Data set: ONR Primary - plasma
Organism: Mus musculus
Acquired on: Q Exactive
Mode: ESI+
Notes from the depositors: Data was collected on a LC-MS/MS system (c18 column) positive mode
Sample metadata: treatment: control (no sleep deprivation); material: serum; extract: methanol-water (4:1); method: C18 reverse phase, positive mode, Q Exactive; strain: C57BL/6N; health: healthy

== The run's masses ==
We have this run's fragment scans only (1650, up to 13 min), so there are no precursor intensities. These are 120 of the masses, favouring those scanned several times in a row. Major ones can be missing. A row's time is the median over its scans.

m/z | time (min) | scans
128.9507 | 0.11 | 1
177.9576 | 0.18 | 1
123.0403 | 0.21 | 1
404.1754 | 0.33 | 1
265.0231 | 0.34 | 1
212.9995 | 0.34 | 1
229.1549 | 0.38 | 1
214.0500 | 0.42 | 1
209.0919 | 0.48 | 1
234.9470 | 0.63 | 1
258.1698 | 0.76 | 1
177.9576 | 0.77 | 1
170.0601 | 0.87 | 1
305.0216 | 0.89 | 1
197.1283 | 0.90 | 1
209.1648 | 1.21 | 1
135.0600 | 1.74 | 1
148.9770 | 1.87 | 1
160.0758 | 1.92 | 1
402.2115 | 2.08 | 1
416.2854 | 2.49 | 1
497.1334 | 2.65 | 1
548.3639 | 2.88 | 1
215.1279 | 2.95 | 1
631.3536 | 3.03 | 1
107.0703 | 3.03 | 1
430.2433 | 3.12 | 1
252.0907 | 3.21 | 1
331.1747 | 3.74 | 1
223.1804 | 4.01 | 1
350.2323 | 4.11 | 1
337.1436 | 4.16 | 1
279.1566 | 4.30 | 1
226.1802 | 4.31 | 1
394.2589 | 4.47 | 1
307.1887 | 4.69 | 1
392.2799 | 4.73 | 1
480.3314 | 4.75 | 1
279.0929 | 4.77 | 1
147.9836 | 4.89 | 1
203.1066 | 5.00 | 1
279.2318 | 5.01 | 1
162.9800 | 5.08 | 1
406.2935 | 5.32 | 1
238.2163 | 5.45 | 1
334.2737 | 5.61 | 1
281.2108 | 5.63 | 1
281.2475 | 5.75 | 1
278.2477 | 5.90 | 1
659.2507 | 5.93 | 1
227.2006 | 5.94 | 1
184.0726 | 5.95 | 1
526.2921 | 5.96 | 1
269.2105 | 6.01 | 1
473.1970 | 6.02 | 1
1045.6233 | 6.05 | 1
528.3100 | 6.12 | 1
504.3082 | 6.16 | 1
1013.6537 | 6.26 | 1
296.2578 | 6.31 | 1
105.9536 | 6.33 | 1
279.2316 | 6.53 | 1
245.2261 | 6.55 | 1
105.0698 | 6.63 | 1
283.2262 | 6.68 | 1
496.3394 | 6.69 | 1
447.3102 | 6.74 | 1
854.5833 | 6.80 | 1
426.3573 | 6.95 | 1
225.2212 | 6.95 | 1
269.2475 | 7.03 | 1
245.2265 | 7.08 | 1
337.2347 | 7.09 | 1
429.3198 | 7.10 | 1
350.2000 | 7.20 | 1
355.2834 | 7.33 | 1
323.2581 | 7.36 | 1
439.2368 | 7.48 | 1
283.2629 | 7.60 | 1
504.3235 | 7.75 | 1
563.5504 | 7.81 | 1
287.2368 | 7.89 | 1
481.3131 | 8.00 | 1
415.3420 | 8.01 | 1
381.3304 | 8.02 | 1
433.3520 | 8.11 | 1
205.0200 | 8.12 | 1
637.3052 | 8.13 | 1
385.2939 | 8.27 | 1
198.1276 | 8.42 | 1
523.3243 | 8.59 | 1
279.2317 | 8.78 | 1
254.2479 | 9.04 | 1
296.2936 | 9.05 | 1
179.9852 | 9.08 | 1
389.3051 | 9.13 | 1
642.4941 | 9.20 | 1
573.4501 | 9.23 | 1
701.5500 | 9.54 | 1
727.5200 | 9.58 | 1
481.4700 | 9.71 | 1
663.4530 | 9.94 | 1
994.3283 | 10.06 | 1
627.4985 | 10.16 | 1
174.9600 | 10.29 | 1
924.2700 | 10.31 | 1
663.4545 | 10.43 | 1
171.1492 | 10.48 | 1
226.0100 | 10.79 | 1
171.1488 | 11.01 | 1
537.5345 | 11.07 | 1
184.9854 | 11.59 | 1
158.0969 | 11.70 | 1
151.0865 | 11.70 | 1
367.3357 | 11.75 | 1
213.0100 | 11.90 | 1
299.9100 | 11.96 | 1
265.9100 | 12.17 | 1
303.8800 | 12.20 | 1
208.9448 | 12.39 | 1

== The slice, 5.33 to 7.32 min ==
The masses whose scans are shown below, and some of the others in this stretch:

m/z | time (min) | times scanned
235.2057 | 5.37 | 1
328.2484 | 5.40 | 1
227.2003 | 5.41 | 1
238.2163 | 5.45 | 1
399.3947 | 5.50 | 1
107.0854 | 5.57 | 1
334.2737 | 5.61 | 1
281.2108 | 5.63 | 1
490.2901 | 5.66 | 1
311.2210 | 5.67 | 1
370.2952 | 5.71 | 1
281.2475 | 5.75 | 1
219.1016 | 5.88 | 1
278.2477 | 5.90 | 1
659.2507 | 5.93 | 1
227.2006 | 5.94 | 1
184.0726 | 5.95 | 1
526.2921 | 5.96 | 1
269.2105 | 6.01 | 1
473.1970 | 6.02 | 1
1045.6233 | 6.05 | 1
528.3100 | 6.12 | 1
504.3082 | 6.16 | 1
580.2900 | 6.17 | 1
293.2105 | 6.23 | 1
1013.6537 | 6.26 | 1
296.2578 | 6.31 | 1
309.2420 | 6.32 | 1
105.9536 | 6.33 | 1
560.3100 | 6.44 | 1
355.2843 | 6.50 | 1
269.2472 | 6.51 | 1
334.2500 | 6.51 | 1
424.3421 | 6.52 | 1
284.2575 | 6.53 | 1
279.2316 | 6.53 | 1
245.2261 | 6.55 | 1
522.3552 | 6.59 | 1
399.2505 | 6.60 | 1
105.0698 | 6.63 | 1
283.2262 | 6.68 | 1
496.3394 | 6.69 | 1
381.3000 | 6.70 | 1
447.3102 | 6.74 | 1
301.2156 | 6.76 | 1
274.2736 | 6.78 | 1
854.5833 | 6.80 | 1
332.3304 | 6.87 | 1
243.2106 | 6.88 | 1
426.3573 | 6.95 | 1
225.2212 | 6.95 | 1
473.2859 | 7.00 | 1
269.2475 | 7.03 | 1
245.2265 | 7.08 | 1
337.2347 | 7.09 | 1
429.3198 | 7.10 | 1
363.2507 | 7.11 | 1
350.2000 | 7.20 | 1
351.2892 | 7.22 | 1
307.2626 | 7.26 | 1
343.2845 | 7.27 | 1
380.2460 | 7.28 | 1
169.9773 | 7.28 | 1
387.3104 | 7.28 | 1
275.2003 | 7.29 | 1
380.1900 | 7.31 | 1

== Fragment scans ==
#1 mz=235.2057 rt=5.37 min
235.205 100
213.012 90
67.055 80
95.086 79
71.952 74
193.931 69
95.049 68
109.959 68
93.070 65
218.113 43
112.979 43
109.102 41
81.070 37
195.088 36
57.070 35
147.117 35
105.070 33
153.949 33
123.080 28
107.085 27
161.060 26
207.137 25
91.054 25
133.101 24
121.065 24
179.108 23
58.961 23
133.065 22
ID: Composition C16H27O+; not identified further.

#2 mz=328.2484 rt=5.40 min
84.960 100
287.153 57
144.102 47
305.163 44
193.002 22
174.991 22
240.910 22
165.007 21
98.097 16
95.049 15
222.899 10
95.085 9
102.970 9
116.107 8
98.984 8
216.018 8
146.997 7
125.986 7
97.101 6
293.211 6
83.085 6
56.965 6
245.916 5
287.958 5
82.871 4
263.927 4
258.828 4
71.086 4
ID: Ion formula probably C18H34NO4+. Some main peaks are unassigned, so the spectrum may be mixed.

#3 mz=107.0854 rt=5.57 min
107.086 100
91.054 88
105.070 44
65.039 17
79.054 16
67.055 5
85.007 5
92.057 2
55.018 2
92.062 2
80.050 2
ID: Composition C8H11+; not identified further.
Annotated peaks: m/z 65.039 C5H5+; m/z 67.055 C5H7+; m/z 79.054 C6H7+; m/z 91.054 C7H7+; m/z 107.086 C8H11+ (precursor)

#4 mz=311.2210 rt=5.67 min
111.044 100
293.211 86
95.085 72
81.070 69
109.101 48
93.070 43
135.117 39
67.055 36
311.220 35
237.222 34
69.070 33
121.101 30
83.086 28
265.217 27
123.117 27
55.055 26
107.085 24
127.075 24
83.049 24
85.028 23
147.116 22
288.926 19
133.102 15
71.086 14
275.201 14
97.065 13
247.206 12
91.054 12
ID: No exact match. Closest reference: FA 18:2;O ([M+H]+ 297.2424), shifted by +13.9793 (+O -H2). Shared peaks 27, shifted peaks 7. Likely C18H30O4, observed as [M+H]+. The link is tentative.
Annotated peaks: m/z 55.055 C4H7+; m/z 67.055 C5H7+; m/z 69.070 C5H9+; m/z 71.086 C5H11+; m/z 81.070 C6H9+; m/z 83.049 C5H7O+; m/z 83.086 C6H11+; m/z 85.028 C4H5O2+; m/z 91.054 C7H7+; m/z 93.070 C7H9+; m/z 95.085 C7H11+; m/z 97.065 C6H9O+; m/z 107.085 C8H11+; m/z 109.101 C8H13+; m/z 111.044 C6H7O2+; m/z 121.101 C9H13+; m/z 123.117 C9H15+; m/z 133.102 C10H13+; m/z 135.117 C10H15+; m/z 147.116 C11H15+; m/z 275.201 C18H27O2+; m/z 293.211 C18H29O3+; m/z 311.220 C18H31O4+ (precursor)

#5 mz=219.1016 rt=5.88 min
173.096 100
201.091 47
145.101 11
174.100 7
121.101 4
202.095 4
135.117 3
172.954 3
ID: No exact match. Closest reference: 8,9-epoxy-14-oxo-germacra-1,10E,4,5Z,7,11-trienolide, C=C1C(=O)OC2C=C(C)CCC=C(C=O)C3OC3C12 ([M+H]+ 261.1121), shifted by -42.0106 (-C2H2O). 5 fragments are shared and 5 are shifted. Likely C13H14O3, observed as [M+H]+. Treat the relationship as a lead only.
Annotated peaks: m/z 145.101 C11H13+; m/z 173.096 C12H13O+; m/z 201.091 C13H13O2+

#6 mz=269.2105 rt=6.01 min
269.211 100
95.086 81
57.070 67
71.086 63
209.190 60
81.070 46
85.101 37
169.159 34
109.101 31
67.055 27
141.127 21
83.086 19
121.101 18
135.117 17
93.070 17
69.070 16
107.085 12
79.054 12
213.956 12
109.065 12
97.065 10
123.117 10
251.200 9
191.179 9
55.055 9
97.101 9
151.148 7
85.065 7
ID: Level 3: related to the [M+H-H2O]+ ion of 8-hydroxy-8-(3-octyloxiran-2-yl)octanoic acid, CCCCCCCCC1OC1C(O)CCCCCCC(=O)O, with -C2H4 (-28.0313 Da). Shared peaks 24, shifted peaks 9. Ion formula C16H29O3+. The link is tentative.
Annotated peaks: m/z 55.055 C4H7+; m/z 57.070 C4H9+; m/z 67.055 C5H7+; m/z 69.070 C5H9+; m/z 71.086 C5H11+; m/z 79.054 C6H7+; m/z 81.070 C6H9+; m/z 83.086 C6H11+; m/z 85.065 C5H9O+; m/z 85.101 C6H13+; m/z 93.070 C7H9+; m/z 95.086 C7H11+; m/z 97.065 C6H9O+; m/z 97.101 C7H13+; m/z 107.085 C8H11+; m/z 109.065 C7H9O+; m/z 109.101 C8H13+; m/z 121.101 C9H13+; m/z 123.117 C9H15+; m/z 135.117 C10H15+; m/z 141.127 C9H17O+; m/z 151.148 C11H19+; m/z 251.200 C16H27O2+; m/z 269.211 C16H29O3+ (precursor)

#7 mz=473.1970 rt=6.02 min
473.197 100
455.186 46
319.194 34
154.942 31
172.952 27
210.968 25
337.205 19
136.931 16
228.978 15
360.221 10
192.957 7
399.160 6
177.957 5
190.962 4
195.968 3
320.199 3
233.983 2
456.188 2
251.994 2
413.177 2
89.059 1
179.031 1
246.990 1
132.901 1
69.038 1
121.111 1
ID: Tentative formulas, best first: C23H35Cl2N2O4+ 0.14. Losses from the precursor: H2O to 455.186.

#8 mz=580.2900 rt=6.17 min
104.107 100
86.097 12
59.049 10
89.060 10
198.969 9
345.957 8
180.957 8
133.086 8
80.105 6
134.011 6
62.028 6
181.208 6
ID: Small ions: 133.086 C6H13O3+, 104.107 C5H14NO+, 89.060 C4H9O2+, 86.097 C5H12N+, 59.049 C3H7O+. Often a marker: 104.107 (choline); isomers are possible.

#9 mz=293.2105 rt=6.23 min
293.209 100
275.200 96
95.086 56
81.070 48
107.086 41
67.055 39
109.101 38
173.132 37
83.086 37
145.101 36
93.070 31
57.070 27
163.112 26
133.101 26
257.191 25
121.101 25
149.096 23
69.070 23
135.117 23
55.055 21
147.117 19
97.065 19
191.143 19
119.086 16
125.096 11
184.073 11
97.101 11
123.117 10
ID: FA 18:2;O3, C18H32O5, [M+H-2H2O]+ (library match). Compound class: fatty acid.
Annotated peaks: m/z 55.055 C4H7+; m/z 67.055 C5H7+; m/z 69.070 C5H9+; m/z 81.070 C6H9+; m/z 83.086 C6H11+; m/z 93.070 C7H9+; m/z 95.086 C7H11+; m/z 97.065 C6H9O+; m/z 97.101 C7H13+; m/z 107.086 C8H11+; m/z 109.101 C8H13+; m/z 119.086 C9H11+; m/z 121.101 C9H13+; m/z 123.117 C9H15+; m/z 125.096 C8H13O+; m/z 133.101 C10H13+; m/z 135.117 C10H15+; m/z 145.101 C11H13+; m/z 147.117 C11H15+; m/z 149.096 C10H13O+; m/z 163.112 C11H15O+; m/z 173.132 C13H17+; m/z 275.200 C18H27O2+; m/z 293.209 C18H29O3+ (precursor)

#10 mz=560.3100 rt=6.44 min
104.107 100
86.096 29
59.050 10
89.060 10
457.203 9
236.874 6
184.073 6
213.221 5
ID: Probably LPC 18:1, C26H52NO7P, as [M+K]+.
Annotated peaks: m/z 59.050 C3H7O+; m/z 86.096 C5H12N+; m/z 104.107 C5H14NO+; m/z 213.221 C14H29O+

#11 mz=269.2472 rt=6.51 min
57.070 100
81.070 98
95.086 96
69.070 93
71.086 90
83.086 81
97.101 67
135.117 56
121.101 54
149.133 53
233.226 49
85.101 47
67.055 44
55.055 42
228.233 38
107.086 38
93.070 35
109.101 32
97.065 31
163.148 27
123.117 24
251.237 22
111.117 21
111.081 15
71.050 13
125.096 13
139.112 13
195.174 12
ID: Level 3: related to the [M+H-H2O]+ ion of 16-hydroxypalmitic acid, O=C(O)CCCCCCCCCCCCCCCO, with +CH2 (+14.0157 Da). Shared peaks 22, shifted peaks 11. That gives C17H33O2+. Probably one more CH2 (methylated form or homolog); the site is not known.
Annotated peaks: m/z 55.055 C4H7+; m/z 57.070 C4H9+; m/z 67.055 C5H7+; m/z 69.070 C5H9+; m/z 71.050 C4H7O+; m/z 71.086 C5H11+; m/z 81.070 C6H9+; m/z 83.086 C6H11+; m/z 85.101 C6H13+; m/z 93.070 C7H9+; m/z 95.086 C7H11+; m/z 97.065 C6H9O+; m/z 97.101 C7H13+; m/z 107.086 C8H11+; m/z 109.101 C8H13+; m/z 111.081 C7H11O+; m/z 111.117 C8H15+; m/z 121.101 C9H13+; m/z 123.117 C9H15+; m/z 125.096 C8H13O+; m/z 135.117 C10H15+; m/z 139.112 C9H15O+; m/z 195.174 C13H23O+; m/z 233.226 C17H29+; m/z 251.237 C17H31O+

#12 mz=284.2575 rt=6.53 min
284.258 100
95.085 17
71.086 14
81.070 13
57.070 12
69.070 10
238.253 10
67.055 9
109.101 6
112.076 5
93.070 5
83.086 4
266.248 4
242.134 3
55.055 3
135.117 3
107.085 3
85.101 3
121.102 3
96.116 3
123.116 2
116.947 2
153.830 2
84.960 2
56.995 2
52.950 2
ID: Ion formula probably C17H34NO2+.
Annotated peaks: m/z 55.055 C4H7+; m/z 57.070 C4H9+; m/z 67.055 C5H7+; m/z 69.070 C5H9+; m/z 71.086 C5H11+; m/z 81.070 C6H9+; m/z 83.086 C6H11+; m/z 85.101 C6H13+; m/z 93.070 C7H9+; m/z 95.085 C7H11+; m/z 107.085 C8H11+; m/z 109.101 C8H13+; m/z 112.076 C6H10NO+; m/z 121.102 C9H13+; m/z 123.116 C9H15+; m/z 135.117 C10H15+; m/z 238.253 C16H32N+; m/z 266.248 C17H32NO+; m/z 284.258 C17H34NO2+ (precursor)

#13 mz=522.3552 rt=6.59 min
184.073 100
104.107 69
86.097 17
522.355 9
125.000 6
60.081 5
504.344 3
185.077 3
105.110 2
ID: LPC 18:1, C26H52NO7P, [M+H]+; lysophosphatidylcholine by its class-specific fragments.
Annotated peaks: m/z 60.081 C3H10N+; m/z 86.097 C5H12N+; m/z 104.107 C5H14NO+; m/z 125.000 C2H6O4P+; m/z 184.073 C5H15NO4P+; m/z 522.355 C26H53NO7P+ (precursor)

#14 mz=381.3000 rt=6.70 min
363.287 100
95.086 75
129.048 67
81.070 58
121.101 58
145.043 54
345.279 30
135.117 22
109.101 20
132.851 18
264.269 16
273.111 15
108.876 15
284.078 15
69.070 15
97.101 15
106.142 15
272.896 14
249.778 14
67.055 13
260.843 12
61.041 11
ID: Ion formula probably C23H41O4+.

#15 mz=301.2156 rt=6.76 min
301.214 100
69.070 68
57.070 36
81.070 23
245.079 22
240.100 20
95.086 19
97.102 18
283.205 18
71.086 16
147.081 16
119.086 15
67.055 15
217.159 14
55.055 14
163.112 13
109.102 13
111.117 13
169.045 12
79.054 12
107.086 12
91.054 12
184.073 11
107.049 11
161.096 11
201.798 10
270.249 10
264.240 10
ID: Composition C20H29O2+; not identified further.
Annotated peaks: m/z 55.055 C4H7+; m/z 57.070 C4H9+; m/z 67.055 C5H7+; m/z 69.070 C5H9+; m/z 71.086 C5H11+; m/z 79.054 C6H7+; m/z 81.070 C6H9+; m/z 91.054 C7H7+; m/z 95.086 C7H11+; m/z 97.102 C7H13+; m/z 107.049 C7H7O+; m/z 107.086 C8H11+; m/z 109.102 C8H13+; m/z 111.117 C8H15+; m/z 119.086 C9H11+; m/z 147.081 C10H11O+; m/z 161.096 C11H13O+; m/z 163.112 C11H15O+; m/z 217.159 C15H21O+; m/z 283.205 C20H27O+; m/z 301.214 C20H29O2+ (precursor)

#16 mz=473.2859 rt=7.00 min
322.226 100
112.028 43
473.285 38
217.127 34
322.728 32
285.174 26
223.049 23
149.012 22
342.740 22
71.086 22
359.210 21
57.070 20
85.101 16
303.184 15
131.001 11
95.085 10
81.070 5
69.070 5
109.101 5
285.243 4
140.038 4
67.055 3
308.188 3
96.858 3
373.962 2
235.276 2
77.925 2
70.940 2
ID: Small ions: 95.085 C7H11+, 85.101 C6H13+, 71.086 C5H11+, 57.070 C4H9+.

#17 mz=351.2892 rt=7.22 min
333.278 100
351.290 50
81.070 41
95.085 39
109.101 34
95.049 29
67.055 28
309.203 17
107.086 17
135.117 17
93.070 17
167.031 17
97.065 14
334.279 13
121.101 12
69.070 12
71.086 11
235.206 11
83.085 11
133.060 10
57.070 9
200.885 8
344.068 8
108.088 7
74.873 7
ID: Composition C22H39O3+; not identified further.
Annotated peaks: m/z 57.070 C4H9+; m/z 67.055 C5H7+; m/z 69.070 C5H9+; m/z 71.086 C5H11+; m/z 81.070 C6H9+; m/z 83.085 C6H11+; m/z 93.070 C7H9+; m/z 95.049 C6H7O+; m/z 95.085 C7H11+; m/z 97.065 C6H9O+; m/z 107.086 C8H11+; m/z 109.101 C8H13+; m/z 121.101 C9H13+; m/z 135.117 C10H15+; m/z 235.206 C16H27O+; m/z 333.278 C22H37O2+; m/z 351.290 C22H39O3+ (precursor)

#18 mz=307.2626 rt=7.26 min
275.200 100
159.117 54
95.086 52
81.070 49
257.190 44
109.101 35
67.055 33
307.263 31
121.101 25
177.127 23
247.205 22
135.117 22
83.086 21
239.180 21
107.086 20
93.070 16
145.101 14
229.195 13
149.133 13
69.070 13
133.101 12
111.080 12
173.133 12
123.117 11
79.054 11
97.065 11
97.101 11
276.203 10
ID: Composition C20H35O2+; not identified further.
Annotated peaks: m/z 67.055 C5H7+; m/z 69.070 C5H9+; m/z 79.054 C6H7+; m/z 81.070 C6H9+; m/z 83.086 C6H11+; m/z 93.070 C7H9+; m/z 95.086 C7H11+; m/z 97.065 C6H9O+; m/z 97.101 C7H13+; m/z 107.086 C8H11+; m/z 109.101 C8H13+; m/z 111.080 C7H11O+; m/z 121.101 C9H13+; m/z 123.117 C9H15+; m/z 133.101 C10H13+; m/z 135.117 C10H15+; m/z 145.101 C11H13+; m/z 149.133 C11H17+; m/z 159.117 C12H15+; m/z 177.127 C12H17O+; m/z 229.195 C17H25+; m/z 247.205 C17H27O+; m/z 307.263 C20H35O2+ (precursor)

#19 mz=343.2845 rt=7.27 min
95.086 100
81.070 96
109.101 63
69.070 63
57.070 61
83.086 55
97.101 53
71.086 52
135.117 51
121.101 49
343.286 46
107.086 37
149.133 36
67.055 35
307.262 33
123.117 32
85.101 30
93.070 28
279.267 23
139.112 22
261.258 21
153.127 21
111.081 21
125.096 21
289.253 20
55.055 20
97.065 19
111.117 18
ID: C20H39O4+; most likely C20H38O4 as [M+H]+. No structure assigned.
Annotated peaks: m/z 55.055 C4H7+; m/z 57.070 C4H9+; m/z 67.055 C5H7+; m/z 69.070 C5H9+; m/z 71.086 C5H11+; m/z 81.070 C6H9+; m/z 83.086 C6H11+; m/z 85.101 C6H13+; m/z 93.070 C7H9+; m/z 95.086 C7H11+; m/z 97.065 C6H9O+; m/z 97.101 C7H13+; m/z 107.086 C8H11+; m/z 109.101 C8H13+; m/z 111.081 C7H11O+; m/z 111.117 C8H15+; m/z 121.101 C9H13+; m/z 123.117 C9H15+; m/z 125.096 C8H13O+; m/z 135.117 C10H15+; m/z 139.112 C9H15O+; m/z 149.133 C11H17+; m/z 153.127 C10H17O+; m/z 261.258 C19H33+; m/z 279.267 C19H35O+; m/z 289.253 C20H33O+; m/z 307.262 C20H35O2+; m/z 343.286 C20H39O4+ (precursor)

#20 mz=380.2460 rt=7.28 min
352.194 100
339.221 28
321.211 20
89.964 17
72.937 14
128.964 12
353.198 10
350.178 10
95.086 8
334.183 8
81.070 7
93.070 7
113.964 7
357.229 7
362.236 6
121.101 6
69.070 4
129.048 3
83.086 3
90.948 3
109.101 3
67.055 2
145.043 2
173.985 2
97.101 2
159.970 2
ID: Small ions: 121.101 C9H13+, 95.086 C7H11+, 93.070 C7H9+, 81.070 C6H9+.

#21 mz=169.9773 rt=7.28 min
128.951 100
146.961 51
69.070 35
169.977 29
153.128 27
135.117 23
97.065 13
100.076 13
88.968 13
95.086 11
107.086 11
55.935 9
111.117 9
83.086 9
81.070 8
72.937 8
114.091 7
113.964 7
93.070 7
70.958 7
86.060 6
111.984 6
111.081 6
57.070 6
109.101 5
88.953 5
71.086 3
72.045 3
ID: Reads as iron adduct ion (FeC4H6N2O2+).

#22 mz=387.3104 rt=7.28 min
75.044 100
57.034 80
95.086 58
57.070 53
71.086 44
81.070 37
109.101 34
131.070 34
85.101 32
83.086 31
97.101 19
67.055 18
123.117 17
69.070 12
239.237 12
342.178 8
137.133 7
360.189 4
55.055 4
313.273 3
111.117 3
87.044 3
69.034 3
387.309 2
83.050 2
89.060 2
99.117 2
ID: C22H43O5+; most likely C22H42O5 as [M+H]+. No structure assigned. Class: Glycerolipids.
Annotated peaks: m/z 57.034 C3H5O+; m/z 57.070 C4H9+; m/z 67.055 C5H7+; m/z 69.070 C5H9+; m/z 71.086 C5H11+; m/z 75.044 C3H7O2+; m/z 81.070 C6H9+; m/z 83.086 C6H11+; m/z 85.101 C6H13+; m/z 95.086 C7H11+; m/z 97.101 C7H13+; m/z 109.101 C8H13+; m/z 123.117 C9H15+; m/z 131.070 C6H11O3+; m/z 137.133 C10H17+; m/z 239.237 C16H31O+; m/z 387.309 C22H43O5+ (precursor)

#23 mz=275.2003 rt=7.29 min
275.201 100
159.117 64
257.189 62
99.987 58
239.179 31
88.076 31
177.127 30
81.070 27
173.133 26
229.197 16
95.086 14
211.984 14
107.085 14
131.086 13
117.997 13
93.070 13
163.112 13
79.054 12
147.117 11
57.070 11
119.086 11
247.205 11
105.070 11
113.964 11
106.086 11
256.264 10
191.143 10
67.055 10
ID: Losses from the precursor: H2O to 257.189, CO to 247.205, 2 H2O to 239.179. Small ions: 173.133 C13H17+, 163.112 C11H15O+, 159.117 C12H15+, 147.117 C11H15+, 131.086 C10H11+, 119.086 C9H11+, 107.085 C8H11+, 105.070 C8H9+, 95.086 C7H11+, 93.070 C7H9+, 81.070 C6H9+, 79.054 C6H7+, 67.055 C5H7+, 57.070 C4H9+.

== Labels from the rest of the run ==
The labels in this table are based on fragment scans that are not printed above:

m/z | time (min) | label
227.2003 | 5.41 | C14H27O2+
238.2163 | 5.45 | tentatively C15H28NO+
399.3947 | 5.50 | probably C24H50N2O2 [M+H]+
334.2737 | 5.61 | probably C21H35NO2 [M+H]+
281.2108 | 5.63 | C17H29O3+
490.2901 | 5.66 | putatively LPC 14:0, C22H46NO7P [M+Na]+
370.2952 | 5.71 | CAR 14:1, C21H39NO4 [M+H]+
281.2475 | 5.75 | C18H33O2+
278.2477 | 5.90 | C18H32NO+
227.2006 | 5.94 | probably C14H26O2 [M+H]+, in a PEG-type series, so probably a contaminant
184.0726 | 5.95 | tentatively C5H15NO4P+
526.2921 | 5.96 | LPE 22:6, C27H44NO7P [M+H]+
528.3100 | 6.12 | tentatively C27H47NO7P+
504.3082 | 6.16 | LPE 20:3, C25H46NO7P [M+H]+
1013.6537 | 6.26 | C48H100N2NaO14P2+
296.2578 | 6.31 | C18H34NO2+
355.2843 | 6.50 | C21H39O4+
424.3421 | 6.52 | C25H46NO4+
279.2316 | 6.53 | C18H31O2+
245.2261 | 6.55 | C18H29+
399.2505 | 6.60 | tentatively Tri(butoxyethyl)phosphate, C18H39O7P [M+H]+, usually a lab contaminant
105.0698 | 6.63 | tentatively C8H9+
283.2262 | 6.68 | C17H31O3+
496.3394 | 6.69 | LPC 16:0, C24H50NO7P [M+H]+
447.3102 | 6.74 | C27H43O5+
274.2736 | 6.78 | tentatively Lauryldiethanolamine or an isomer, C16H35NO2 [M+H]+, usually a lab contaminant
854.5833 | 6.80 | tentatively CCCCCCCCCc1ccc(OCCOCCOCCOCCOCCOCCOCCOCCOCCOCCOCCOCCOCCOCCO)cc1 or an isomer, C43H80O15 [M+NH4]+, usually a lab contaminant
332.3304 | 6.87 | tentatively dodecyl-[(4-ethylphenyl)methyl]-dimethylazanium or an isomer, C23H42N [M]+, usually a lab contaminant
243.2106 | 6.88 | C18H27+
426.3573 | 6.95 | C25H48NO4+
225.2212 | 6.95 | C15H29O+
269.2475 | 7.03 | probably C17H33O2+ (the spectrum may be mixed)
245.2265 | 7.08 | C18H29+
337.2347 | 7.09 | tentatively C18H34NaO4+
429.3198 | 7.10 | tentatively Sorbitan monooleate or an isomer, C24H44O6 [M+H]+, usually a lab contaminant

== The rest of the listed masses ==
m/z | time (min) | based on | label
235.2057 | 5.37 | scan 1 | probably C16H27O+
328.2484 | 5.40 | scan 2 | tentatively C18H34NO4+ (the spectrum may be mixed)
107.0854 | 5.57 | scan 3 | C8H11+
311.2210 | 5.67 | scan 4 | probably C18H30O4 [M+H]+
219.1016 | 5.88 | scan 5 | probably C13H14O3 [M+H]+
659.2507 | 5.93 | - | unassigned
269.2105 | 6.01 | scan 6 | C16H29O3+
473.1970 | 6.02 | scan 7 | unassigned
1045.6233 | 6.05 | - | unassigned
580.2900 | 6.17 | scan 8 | unassigned
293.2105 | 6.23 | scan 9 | putatively FA 18:2;O3, C18H32O5 [M+H-2H2O]+
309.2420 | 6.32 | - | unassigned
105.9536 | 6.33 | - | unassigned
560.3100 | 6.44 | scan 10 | likely LPC 18:1, C26H52NO7P [M+K]+
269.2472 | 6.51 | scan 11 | C17H33O2+
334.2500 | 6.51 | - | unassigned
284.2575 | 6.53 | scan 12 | tentatively C17H34NO2+
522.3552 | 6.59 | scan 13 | LPC 18:1, C26H52NO7P [M+H]+
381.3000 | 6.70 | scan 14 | tentatively C23H41O4+
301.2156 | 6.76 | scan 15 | C20H29O2+
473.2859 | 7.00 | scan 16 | unassigned
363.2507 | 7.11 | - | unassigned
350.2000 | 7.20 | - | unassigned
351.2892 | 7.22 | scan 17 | C22H39O3+
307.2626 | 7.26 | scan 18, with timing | probably [M+H-2H2O]+ of the molecule that gives 343.2845 (C20H38O4), in a PEG-type series, so probably a contaminant
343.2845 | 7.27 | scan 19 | probably C20H38O4 [M+H]+, in a PEG-type series, so probably a contaminant
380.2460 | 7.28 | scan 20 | unassigned
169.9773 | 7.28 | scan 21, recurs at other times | probably an iron adduct ion (perhaps background, or a peak's tail)
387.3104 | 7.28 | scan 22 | probably C22H42O5 [M+H]+, in a PEG-type series, so probably a contaminant
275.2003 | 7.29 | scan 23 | unassigned
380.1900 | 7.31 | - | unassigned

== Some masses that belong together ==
- At 7.27 min, 2 masses probably come from one molecule, C20H38O4, in a PEG-type series, so probably a contaminant: 343.2845 [M+H]+ and 307.2626 [M+H-2H2O]+.